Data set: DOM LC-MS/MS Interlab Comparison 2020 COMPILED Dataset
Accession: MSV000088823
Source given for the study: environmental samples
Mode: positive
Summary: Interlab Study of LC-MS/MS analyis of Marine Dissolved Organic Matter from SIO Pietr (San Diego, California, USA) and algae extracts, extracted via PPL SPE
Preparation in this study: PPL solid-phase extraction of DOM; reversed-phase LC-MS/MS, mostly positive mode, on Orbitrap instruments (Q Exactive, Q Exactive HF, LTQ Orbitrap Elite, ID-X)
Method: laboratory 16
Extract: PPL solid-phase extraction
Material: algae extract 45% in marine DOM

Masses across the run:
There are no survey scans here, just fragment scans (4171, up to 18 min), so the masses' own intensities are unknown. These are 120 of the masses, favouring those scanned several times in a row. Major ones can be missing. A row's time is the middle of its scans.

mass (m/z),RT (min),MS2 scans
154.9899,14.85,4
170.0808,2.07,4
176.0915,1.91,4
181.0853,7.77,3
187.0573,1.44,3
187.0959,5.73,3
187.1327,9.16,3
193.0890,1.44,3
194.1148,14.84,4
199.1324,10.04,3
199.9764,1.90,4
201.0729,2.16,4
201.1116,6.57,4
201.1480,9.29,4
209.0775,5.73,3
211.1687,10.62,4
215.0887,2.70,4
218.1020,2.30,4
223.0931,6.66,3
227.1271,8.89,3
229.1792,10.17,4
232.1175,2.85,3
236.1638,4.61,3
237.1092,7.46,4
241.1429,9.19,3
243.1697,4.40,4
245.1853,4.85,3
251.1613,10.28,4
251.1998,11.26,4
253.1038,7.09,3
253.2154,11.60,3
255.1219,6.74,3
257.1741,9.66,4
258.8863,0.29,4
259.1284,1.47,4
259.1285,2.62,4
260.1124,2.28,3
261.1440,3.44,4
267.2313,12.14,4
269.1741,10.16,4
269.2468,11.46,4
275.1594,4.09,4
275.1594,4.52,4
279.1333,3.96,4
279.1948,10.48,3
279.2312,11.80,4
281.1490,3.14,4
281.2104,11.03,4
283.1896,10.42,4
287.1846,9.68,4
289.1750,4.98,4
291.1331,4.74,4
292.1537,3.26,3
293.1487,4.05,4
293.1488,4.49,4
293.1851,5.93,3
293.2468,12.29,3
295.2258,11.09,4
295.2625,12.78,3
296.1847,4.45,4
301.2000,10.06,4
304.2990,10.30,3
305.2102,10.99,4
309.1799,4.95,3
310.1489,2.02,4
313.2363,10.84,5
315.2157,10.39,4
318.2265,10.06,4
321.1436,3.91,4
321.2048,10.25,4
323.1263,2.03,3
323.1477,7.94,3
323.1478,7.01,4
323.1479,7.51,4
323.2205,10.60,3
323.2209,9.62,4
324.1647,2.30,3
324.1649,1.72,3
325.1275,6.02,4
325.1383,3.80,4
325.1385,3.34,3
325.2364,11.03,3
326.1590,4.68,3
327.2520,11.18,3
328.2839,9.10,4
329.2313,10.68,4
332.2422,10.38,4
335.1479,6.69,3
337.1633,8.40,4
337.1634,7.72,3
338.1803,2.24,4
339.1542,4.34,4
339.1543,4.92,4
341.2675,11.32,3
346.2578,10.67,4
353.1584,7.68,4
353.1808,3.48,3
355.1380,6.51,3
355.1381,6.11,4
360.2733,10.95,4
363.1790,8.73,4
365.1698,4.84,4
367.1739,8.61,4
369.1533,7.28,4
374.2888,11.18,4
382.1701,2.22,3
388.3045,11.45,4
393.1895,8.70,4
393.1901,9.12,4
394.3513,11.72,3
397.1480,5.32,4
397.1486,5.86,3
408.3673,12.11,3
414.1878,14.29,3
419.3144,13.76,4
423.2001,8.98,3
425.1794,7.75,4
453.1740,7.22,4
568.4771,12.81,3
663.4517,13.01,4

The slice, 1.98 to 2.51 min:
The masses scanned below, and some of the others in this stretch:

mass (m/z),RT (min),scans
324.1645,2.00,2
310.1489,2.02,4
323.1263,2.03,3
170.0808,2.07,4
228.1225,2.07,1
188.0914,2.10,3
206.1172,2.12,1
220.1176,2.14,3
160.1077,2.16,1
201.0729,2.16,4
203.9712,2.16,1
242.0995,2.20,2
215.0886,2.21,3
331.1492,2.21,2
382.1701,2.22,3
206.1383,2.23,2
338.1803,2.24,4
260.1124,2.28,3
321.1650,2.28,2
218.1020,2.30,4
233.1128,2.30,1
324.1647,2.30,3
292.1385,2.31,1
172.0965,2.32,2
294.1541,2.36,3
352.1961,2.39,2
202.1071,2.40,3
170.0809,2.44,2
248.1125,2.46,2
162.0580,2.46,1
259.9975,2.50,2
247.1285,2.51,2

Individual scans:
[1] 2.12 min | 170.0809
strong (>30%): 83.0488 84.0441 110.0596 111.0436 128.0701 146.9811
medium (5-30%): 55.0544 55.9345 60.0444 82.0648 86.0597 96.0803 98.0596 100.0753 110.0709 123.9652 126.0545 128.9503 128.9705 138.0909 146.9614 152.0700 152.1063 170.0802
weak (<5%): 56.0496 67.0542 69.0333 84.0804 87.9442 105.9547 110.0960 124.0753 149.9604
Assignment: Ion formula C8H12NO3+; adduct and structure open. Possibly formed in the source.
Fragment ions:
  m/z 55.0544 C4H7+
  m/z 56.0496 C3H6N+
  m/z 60.0444 C2H6NO+
  m/z 69.0333 C4H5O+
  m/z 82.0648 C5H8N+
  m/z 83.0488 C5H7O+
  m/z 84.0441 C4H6NO+
  m/z 84.0804 C5H10N+
  m/z 86.0597 C4H8NO+
  m/z 96.0803 C6H10N+
  m/z 98.0596 C5H8NO+
  m/z 100.0753 C5H10NO+
  m/z 110.0596 C6H8NO+
  m/z 111.0436 C6H7O2+
  m/z 124.0753 C7H10NO+
  m/z 126.0545 C6H8NO2+
  m/z 128.0701 C6H10NO2+
  m/z 152.0700 C8H10NO2+
  m/z 170.0802 C8H12NO3+ precursor

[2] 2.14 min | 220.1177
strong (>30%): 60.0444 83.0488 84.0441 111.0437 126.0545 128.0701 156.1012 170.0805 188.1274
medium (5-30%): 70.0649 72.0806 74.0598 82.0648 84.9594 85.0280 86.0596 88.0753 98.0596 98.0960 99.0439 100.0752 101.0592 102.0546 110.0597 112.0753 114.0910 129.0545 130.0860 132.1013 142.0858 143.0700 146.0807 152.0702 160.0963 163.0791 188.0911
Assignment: C9H18NO5+; most likely C9H17NO5 as [M+H]+. No structure assigned. Class: Organooxygen compounds.
Fragment ions:
  m/z 60.0444 C2H6NO+
  m/z 70.0649 C4H8N+
  m/z 72.0806 C4H10N+
  m/z 74.0598 C3H8NO+
  m/z 82.0648 C5H8N+
  m/z 83.0488 C5H7O+
  m/z 84.0441 C4H6NO+
  m/z 85.0280 C4H5O2+
  m/z 86.0596 C4H8NO+
  m/z 88.0753 C4H10NO+
  m/z 98.0596 C5H8NO+
  m/z 98.0960 C6H12N+
  m/z 99.0439 C5H7O2+
  m/z 100.0752 C5H10NO+
  m/z 101.0592 C5H9O2+
  m/z 102.0546 C4H8NO2+
  m/z 110.0597 C6H8NO+
  m/z 111.0437 C6H7O2+
  m/z 112.0753 C6H10NO+
  m/z 114.0910 C6H12NO+
  m/z 126.0545 C6H8NO2+
  m/z 128.0701 C6H10NO2+
  m/z 129.0545 C6H9O3+
  m/z 130.0860 C6H12NO2+
  m/z 132.1013 C6H14NO2+
  m/z 142.0858 C7H12NO2+
  m/z 143.0700 C7H11O3+
  m/z 146.0807 C6H12NO3+
  m/z 152.0702 C8H10NO2+
  m/z 156.1012 C8H14NO2+
  m/z 160.0963 C7H14NO3+
  m/z 170.0805 C8H12NO3+
  m/z 188.0911 C8H14NO4+

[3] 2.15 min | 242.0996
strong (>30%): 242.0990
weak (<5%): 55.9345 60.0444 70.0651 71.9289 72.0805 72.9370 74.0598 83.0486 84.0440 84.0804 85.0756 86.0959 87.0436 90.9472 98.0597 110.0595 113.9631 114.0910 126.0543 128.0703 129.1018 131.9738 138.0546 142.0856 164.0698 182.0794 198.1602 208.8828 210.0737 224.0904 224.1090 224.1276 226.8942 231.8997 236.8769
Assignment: Elutes with scan 2, and together they fit one molecule, C9H17NO5, as [M+H]+ there and [M+Na]+ here. The ion is then C9H17NNaO5+.
Fragment ions:
  m/z 60.0444 C2H6NO+
  m/z 70.0651 C4H8N+
  m/z 72.0805 C4H10N+
  m/z 74.0598 C3H8NO+
  m/z 83.0486 C5H7O+
  m/z 84.0440 C4H6NO+
  m/z 84.0804 C5H10N+
  m/z 86.0959 C5H12N+
  m/z 87.0436 C4H7O2+
  m/z 98.0597 C5H8NO+
  m/z 110.0595 C6H8NO+
  m/z 114.0910 C6H12NO+
  m/z 126.0543 C6H8NO2+
  m/z 128.0703 C6H10NO2+
  m/z 138.0546 C7H8NO2+
  m/z 142.0856 C7H12NO2+
  m/z 164.0698 C9H10NO2+
  m/z 210.0737 C8H13NNaO4+
  m/z 242.0990 C9H17NNaO5+ precursor

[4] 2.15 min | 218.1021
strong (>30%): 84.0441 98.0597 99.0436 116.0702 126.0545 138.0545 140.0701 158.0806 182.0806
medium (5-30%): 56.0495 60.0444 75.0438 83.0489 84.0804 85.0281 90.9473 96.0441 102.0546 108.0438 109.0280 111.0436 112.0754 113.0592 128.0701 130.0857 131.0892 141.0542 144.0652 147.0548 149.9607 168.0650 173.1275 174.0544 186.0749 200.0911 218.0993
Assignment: Ion formula C9H16NO5+; adduct and structure open. Possibly formed in the source.
Fragment ions:
  m/z 56.0495 C3H6N+
  m/z 60.0444 C2H6NO+
  m/z 75.0438 C3H7O2+
  m/z 83.0489 C5H7O+
  m/z 84.0441 C4H6NO+
  m/z 84.0804 C5H10N+
  m/z 85.0281 C4H5O2+
  m/z 96.0441 C5H6NO+
  m/z 98.0597 C5H8NO+
  m/z 99.0436 C5H7O2+
  m/z 102.0546 C4H8NO2+
  m/z 108.0438 C6H6NO+
  m/z 109.0280 C6H5O2+
  m/z 111.0436 C6H7O2+
  m/z 112.0754 C6H10NO+
  m/z 113.0592 C6H9O2+
  m/z 116.0702 C5H10NO2+
  m/z 126.0545 C6H8NO2+
  m/z 128.0701 C6H10NO2+
  m/z 130.0857 C6H12NO2+
  m/z 138.0545 C7H8NO2+
  m/z 140.0701 C7H10NO2+
  m/z 141.0542 C7H9O3+
  m/z 144.0652 C6H10NO3+
  m/z 158.0806 C7H12NO3+
  m/z 168.0650 C8H10NO3+
  m/z 182.0806 C9H12NO3+
  m/z 186.0749 C8H12NO4+
  m/z 200.0911 C9H14NO4+
  m/z 218.0993 C9H16NO5+ precursor

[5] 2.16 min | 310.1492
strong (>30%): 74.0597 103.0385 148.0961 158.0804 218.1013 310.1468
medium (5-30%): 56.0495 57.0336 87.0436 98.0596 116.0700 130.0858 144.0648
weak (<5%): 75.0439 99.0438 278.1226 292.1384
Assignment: Ion formula C12H24NO8+; adduct and structure open.
Fragment ions:
  m/z 56.0495 C3H6N+
  m/z 57.0336 C3H5O+
  m/z 74.0597 C3H8NO+
  m/z 87.0436 C4H7O2+
  m/z 98.0596 C5H8NO+
  m/z 103.0385 C4H7O3+
  m/z 116.0700 C5H10NO2+
  m/z 130.0858 C6H12NO2+
  m/z 144.0648 C6H10NO3+
  m/z 148.0961 C6H14NO3+
  m/z 158.0804 C7H12NO3+
  m/z 218.1013 C9H16NO5+
  m/z 278.1226 C11H20NO7+
  m/z 310.1468 C12H24NO8+ precursor

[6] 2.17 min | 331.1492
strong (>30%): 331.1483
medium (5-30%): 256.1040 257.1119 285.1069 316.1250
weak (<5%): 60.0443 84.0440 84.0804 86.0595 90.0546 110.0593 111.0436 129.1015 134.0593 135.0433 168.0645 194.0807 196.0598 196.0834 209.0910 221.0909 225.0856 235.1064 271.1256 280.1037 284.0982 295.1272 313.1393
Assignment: C14H23N2O7+; most likely C14H22N2O7 as [M+H]+. No structure assigned. Class: Carboxylic acids and derivatives.
Fragment ions:
  m/z 90.0546 C3H8NO2+
  m/z 129.1015 C6H13N2O+
  m/z 168.0645 C8H10NO3+
  m/z 194.0807 C10H12NO3+
  m/z 209.0910 C10H13N2O3+
  m/z 225.0856 C10H13N2O4+
  m/z 235.1064 C12H15N2O3+
  m/z 256.1040 C11H16N2O5+•
  m/z 257.1119 C11H17N2O5+
  m/z 285.1069 C12H17N2O6+
  m/z 295.1272 C14H19N2O5+
  m/z 316.1250 C13H20N2O7+•
  m/z 331.1483 C14H23N2O7+ precursor

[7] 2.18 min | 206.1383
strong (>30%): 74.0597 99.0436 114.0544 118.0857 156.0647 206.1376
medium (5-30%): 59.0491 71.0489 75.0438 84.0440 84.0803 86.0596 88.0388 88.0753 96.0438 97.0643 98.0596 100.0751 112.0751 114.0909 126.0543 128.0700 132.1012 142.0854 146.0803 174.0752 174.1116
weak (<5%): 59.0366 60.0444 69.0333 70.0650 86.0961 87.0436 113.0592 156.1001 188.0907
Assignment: Tentative composition C9H20NO4+.
Fragment ions:
  m/z 59.0491 C3H7O+
  m/z 60.0444 C2H6NO+
  m/z 71.0489 C4H7O+
  m/z 74.0597 C3H8NO+
  m/z 75.0438 C3H7O2+
  m/z 84.0440 C4H6NO+
  m/z 84.0803 C5H10N+
  m/z 86.0596 C4H8NO+
  m/z 88.0388 C3H6NO2+
  m/z 88.0753 C4H10NO+
  m/z 96.0438 C5H6NO+
  m/z 97.0643 C6H9O+
  m/z 98.0596 C5H8NO+
  m/z 99.0436 C5H7O2+
  m/z 100.0751 C5H10NO+
  m/z 112.0751 C6H10NO+
  m/z 113.0592 C6H9O2+
  m/z 114.0909 C6H12NO+
  m/z 118.0857 C5H12NO2+
  m/z 126.0543 C6H8NO2+
  m/z 128.0700 C6H10NO2+
  m/z 132.1012 C6H14NO2+
  m/z 142.0854 C7H12NO2+
  m/z 146.0803 C6H12NO3+
  m/z 174.1116 C8H16NO3+
  m/z 206.1376 C9H20NO4+ precursor

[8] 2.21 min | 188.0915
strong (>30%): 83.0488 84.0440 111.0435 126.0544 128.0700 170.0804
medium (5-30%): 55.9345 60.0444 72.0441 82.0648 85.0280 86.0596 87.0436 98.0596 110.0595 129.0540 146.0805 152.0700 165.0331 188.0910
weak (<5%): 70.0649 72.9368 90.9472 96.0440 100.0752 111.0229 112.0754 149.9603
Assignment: Ion formula C8H14NO4+; adduct and structure open. Class: Organooxygen compounds. Possibly formed in the source.
Fragment ions:
  m/z 60.0444 C2H6NO+
  m/z 70.0649 C4H8N+
  m/z 72.0441 C3H6NO+
  m/z 82.0648 C5H8N+
  m/z 83.0488 C5H7O+
  m/z 84.0440 C4H6NO+
  m/z 85.0280 C4H5O2+
  m/z 86.0596 C4H8NO+
  m/z 87.0436 C4H7O2+
  m/z 98.0596 C5H8NO+
  m/z 100.0752 C5H10NO+
  m/z 110.0595 C6H8NO+
  m/z 111.0435 C6H7O2+
  m/z 126.0544 C6H8NO2+
  m/z 128.0700 C6H10NO2+
  m/z 129.0540 C6H9O3+
  m/z 146.0805 C6H12NO3+
  m/z 152.0700 C8H10NO2+
  m/z 170.0804 C8H12NO3+
  m/z 188.0910 C8H14NO4+ precursor

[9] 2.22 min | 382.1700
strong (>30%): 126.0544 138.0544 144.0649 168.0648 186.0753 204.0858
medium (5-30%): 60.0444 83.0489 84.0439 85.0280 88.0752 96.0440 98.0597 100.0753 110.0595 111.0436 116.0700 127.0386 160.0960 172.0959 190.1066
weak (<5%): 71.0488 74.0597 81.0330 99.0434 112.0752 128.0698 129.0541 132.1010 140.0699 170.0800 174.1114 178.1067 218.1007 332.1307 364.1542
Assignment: C15H28NO10+; most likely C15H27NO10 as [M+H]+. No structure assigned. Class: Organooxygen compounds.
Fragment ions:
  m/z 60.0444 C2H6NO+
  m/z 74.0597 C3H8NO+
  m/z 83.0489 C5H7O+
  m/z 84.0439 C4H6NO+
  m/z 85.0280 C4H5O2+
  m/z 88.0752 C4H10NO+
  m/z 96.0440 C5H6NO+
  m/z 98.0597 C5H8NO+
  m/z 99.0434 C5H7O2+
  m/z 100.0753 C5H10NO+
  m/z 110.0595 C6H8NO+
  m/z 111.0436 C6H7O2+
  m/z 116.0700 C5H10NO2+
  m/z 126.0544 C6H8NO2+
  m/z 127.0386 C6H7O3+
  m/z 128.0698 C6H10NO2+
  m/z 132.1010 C6H14NO2+
  m/z 138.0544 C7H8NO2+
  m/z 140.0699 C7H10NO2+
  m/z 144.0649 C6H10NO3+
  m/z 160.0960 C7H14NO3+
  m/z 168.0648 C8H10NO3+
  m/z 170.0800 C8H12NO3+
  m/z 172.0959 C8H14NO3+
  m/z 174.1114 C8H16NO3+
  m/z 178.1067 C7H16NO4+
  m/z 186.0753 C8H12NO4+
  m/z 190.1066 C8H16NO4+
  m/z 204.0858 C8H14NO5+
  m/z 218.1007 C9H16NO5+

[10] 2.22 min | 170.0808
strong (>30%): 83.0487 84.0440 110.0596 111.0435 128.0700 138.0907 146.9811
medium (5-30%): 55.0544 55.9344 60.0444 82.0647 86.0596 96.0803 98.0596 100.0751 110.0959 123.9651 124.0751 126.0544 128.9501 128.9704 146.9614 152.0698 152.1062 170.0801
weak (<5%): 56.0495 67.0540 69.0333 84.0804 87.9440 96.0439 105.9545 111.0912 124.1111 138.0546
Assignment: Ion formula C8H12NO3+; adduct and structure open. Possibly formed in the source.
Fragment ions:
  m/z 55.0544 C4H7+
  m/z 56.0495 C3H6N+
  m/z 60.0444 C2H6NO+
  m/z 69.0333 C4H5O+
  m/z 82.0647 C5H8N+
  m/z 83.0487 C5H7O+
  m/z 84.0440 C4H6NO+
  m/z 84.0804 C5H10N+
  m/z 86.0596 C4H8NO+
  m/z 96.0803 C6H10N+
  m/z 98.0596 C5H8NO+
  m/z 100.0751 C5H10NO+
  m/z 110.0596 C6H8NO+
  m/z 111.0435 C6H7O2+
  m/z 124.0751 C7H10NO+
  m/z 126.0544 C6H8NO2+
  m/z 128.0700 C6H10NO2+
  m/z 152.0698 C8H10NO2+
  m/z 170.0801 C8H12NO3+ precursor

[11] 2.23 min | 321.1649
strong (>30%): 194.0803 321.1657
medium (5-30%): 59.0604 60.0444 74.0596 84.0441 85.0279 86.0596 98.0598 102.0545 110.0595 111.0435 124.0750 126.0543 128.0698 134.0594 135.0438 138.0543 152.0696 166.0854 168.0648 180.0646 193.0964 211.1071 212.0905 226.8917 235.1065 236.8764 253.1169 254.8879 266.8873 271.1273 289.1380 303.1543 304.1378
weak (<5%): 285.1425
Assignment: C13H25N2O7+; most likely C13H24N2O7 as [M+H]+. No structure assigned.
Fragment ions:
  m/z 59.0604 C2H7N2+
  m/z 60.0444 C2H6NO+
  m/z 74.0596 C3H8NO+
  m/z 84.0441 C4H6NO+
  m/z 85.0279 C4H5O2+
  m/z 86.0596 C4H8NO+
  m/z 98.0598 C5H8NO+
  m/z 102.0545 C4H8NO2+
  m/z 110.0595 C6H8NO+
  m/z 111.0435 C6H7O2+
  m/z 124.0750 C7H10NO+
  m/z 126.0543 C6H8NO2+
  m/z 128.0698 C6H10NO2+
  m/z 134.0594 C8H8NO+
  m/z 135.0438 C8H7O2+
  m/z 138.0543 C7H8NO2+
  m/z 152.0696 C8H10NO2+
  m/z 166.0854 C9H12NO2+
  m/z 168.0648 C8H10NO3+
  m/z 193.0964 C10H13N2O2+
  m/z 194.0803 C10H12NO3+
  m/z 211.1071 C10H15N2O3+
  m/z 212.0905 C10H14NO4+
  m/z 235.1065 C12H15N2O3+
  m/z 253.1169 C12H17N2O4+
  m/z 271.1273 C12H19N2O5+
  m/z 285.1425 C13H21N2O5+
  m/z 289.1380 C12H21N2O6+
  m/z 303.1543 C13H23N2O6+
  m/z 304.1378 C13H22NO7+
  m/z 321.1657 C13H25N2O7+ precursor

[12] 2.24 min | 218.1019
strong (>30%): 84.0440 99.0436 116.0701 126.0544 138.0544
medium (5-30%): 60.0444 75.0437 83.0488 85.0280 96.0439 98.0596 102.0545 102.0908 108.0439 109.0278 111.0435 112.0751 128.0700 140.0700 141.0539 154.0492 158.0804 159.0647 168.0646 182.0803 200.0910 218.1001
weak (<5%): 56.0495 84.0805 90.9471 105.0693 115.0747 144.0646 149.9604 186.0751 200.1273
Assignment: Ion formula C9H16NO5+; adduct and structure open. Possibly formed in the source.
Fragment ions:
  m/z 56.0495 C3H6N+
  m/z 60.0444 C2H6NO+
  m/z 75.0437 C3H7O2+
  m/z 83.0488 C5H7O+
  m/z 84.0440 C4H6NO+
  m/z 84.0805 C5H10N+
  m/z 85.0280 C4H5O2+
  m/z 96.0439 C5H6NO+
  m/z 98.0596 C5H8NO+
  m/z 99.0436 C5H7O2+
  m/z 102.0545 C4H8NO2+
  m/z 102.0908 C5H12NO+
  m/z 105.0693 C8H9+
  m/z 108.0439 C6H6NO+
  m/z 109.0278 C6H5O2+
  m/z 111.0435 C6H7O2+
  m/z 112.0751 C6H10NO+
  m/z 115.0747 C6H11O2+
  m/z 116.0701 C5H10NO2+
  m/z 126.0544 C6H8NO2+
  m/z 128.0700 C6H10NO2+
  m/z 138.0544 C7H8NO2+
  m/z 140.0700 C7H10NO2+
  m/z 141.0539 C7H9O3+
  m/z 144.0646 C6H10NO3+
  m/z 154.0492 C7H8NO3+
  m/z 158.0804 C7H12NO3+
  m/z 159.0647 C7H11O4+
  m/z 168.0646 C8H10NO3+
  m/z 182.0803 C9H12NO3+
  m/z 186.0751 C8H12NO4+
  m/z 200.0910 C9H14NO4+
  m/z 218.1001 C9H16NO5+ precursor

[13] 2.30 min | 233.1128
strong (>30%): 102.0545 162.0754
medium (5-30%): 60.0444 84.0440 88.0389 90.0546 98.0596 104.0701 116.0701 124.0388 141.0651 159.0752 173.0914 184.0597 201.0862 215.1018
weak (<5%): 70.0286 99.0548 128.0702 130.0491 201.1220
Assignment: C9H17N2O5+; most likely C9H16N2O5 as [M+H]+. No structure assigned. Class: Carboxylic acids and derivatives.
Fragment ions:
  m/z 60.0444 C2H6NO+
  m/z 70.0286 C3H4NO+
  m/z 84.0440 C4H6NO+
  m/z 88.0389 C3H6NO2+
  m/z 90.0546 C3H8NO2+
  m/z 98.0596 C5H8NO+
  m/z 102.0545 C4H8NO2+
  m/z 104.0701 C4H10NO2+
  m/z 116.0701 C5H10NO2+
  m/z 124.0388 C6H6NO2+
  m/z 128.0702 C6H10NO2+
  m/z 141.0651 C6H9N2O2+
  m/z 159.0752 C6H11N2O3+
  m/z 162.0754 C6H12NO4+
  m/z 173.0914 C7H13N2O3+
  m/z 184.0597 C8H10NO4+
  m/z 201.0862 C8H13N2O4+
  m/z 215.1018 C9H15N2O4+

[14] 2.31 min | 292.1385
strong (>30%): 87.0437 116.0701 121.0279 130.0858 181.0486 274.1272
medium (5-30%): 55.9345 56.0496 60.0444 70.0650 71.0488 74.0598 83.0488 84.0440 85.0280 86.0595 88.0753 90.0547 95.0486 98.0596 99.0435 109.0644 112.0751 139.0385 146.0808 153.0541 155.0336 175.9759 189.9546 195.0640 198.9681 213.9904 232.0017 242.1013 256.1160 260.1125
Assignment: Ion formula C12H22NO7+; adduct and structure open.
Fragment ions:
  m/z 56.0496 C3H6N+
  m/z 60.0444 C2H6NO+
  m/z 70.0650 C4H8N+
  m/z 71.0488 C4H7O+
  m/z 74.0598 C3H8NO+
  m/z 83.0488 C5H7O+
  m/z 84.0440 C4H6NO+
  m/z 85.0280 C4H5O2+
  m/z 86.0595 C4H8NO+
  m/z 87.0437 C4H7O2+
  m/z 88.0753 C4H10NO+
  m/z 90.0547 C3H8NO2+
  m/z 95.0486 C6H7O+
  m/z 98.0596 C5H8NO+
  m/z 99.0435 C5H7O2+
  m/z 109.0644 C7H9O+
  m/z 112.0751 C6H10NO+
  m/z 116.0701 C5H10NO2+
  m/z 121.0279 C7H5O2+
  m/z 130.0858 C6H12NO2+
  m/z 139.0385 C7H7O3+
  m/z 146.0808 C6H12NO3+
  m/z 153.0541 C8H9O3+
  m/z 155.0336 C7H7O4+
  m/z 181.0486 C9H9O4+
  m/z 195.0640 C10H11O4+
  m/z 242.1013 C11H16NO5+
  m/z 256.1160 C12H18NO5+
  m/z 260.1125 C11H18NO6+
  m/z 274.1272 C12H20NO6+

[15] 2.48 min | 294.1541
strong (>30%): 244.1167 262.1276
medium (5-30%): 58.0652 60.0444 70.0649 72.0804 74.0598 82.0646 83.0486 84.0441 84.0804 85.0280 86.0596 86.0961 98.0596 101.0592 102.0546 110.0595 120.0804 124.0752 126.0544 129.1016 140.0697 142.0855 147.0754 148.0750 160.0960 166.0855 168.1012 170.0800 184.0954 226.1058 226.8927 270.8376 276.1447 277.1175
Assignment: C12H24NO7+; most likely C12H23NO7 as [M+H]+. No structure assigned. Class: Organooxygen compounds.
Fragment ions:
  m/z 58.0652 C3H8N+
  m/z 60.0444 C2H6NO+
  m/z 70.0649 C4H8N+
  m/z 72.0804 C4H10N+
  m/z 74.0598 C3H8NO+
  m/z 82.0646 C5H8N+
  m/z 83.0486 C5H7O+
  m/z 84.0441 C4H6NO+
  m/z 84.0804 C5H10N+
  m/z 85.0280 C4H5O2+
  m/z 86.0596 C4H8NO+
  m/z 86.0961 C5H12N+
  m/z 98.0596 C5H8NO+
  m/z 101.0592 C5H9O2+
  m/z 102.0546 C4H8NO2+
  m/z 110.0595 C6H8NO+
  m/z 120.0804 C8H10N+
  m/z 124.0752 C7H10NO+
  m/z 126.0544 C6H8NO2+
  m/z 140.0697 C7H10NO2+
  m/z 142.0855 C7H12NO2+
  m/z 148.0750 C9H10NO+
  m/z 160.0960 C7H14NO3+
  m/z 166.0855 C9H12NO2+
  m/z 168.1012 C9H14NO2+
  m/z 184.0954 C9H14NO3+
  m/z 226.1058 C11H16NO4+
  m/z 244.1167 C11H18NO5+
  m/z 262.1276 C11H20NO6+

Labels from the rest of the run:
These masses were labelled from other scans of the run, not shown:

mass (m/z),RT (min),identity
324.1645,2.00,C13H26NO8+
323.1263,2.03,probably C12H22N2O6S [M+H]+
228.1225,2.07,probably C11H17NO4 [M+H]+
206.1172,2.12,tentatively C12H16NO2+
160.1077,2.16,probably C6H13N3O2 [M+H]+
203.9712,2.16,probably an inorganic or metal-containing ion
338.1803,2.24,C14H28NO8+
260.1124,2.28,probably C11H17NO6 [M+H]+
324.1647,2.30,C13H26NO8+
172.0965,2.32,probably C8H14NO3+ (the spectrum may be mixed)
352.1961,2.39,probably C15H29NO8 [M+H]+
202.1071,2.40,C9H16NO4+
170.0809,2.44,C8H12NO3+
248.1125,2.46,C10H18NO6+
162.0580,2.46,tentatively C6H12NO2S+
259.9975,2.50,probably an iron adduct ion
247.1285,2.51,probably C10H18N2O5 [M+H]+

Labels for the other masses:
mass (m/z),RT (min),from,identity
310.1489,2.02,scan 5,C12H24NO8+
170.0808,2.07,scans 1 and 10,C8H12NO3+
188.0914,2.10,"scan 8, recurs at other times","C8H14NO4+ (perhaps background, or a peak's tail)"
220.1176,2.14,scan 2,probably C9H17NO5 [M+H]+
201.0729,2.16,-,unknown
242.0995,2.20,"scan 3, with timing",probably [M+Na]+ of the molecule that gives 220.1176 (C9H17NO5)
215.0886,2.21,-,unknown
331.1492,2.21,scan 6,probably C14H22N2O7 [M+H]+
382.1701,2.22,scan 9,probably C15H27NO10 [M+H]+
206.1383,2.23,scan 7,tentatively C9H20NO4+
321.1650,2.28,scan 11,probably C13H24N2O7 [M+H]+
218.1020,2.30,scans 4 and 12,C9H16NO5+
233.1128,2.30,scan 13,probably C9H16N2O5 [M+H]+
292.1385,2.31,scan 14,C12H22NO7+
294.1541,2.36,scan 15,probably C12H23NO7 [M+H]+

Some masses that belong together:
- At 2.14 min, 2 masses probably come from one molecule, C9H17NO5: 220.1176 [M+H]+ and 242.0995 [M+Na]+.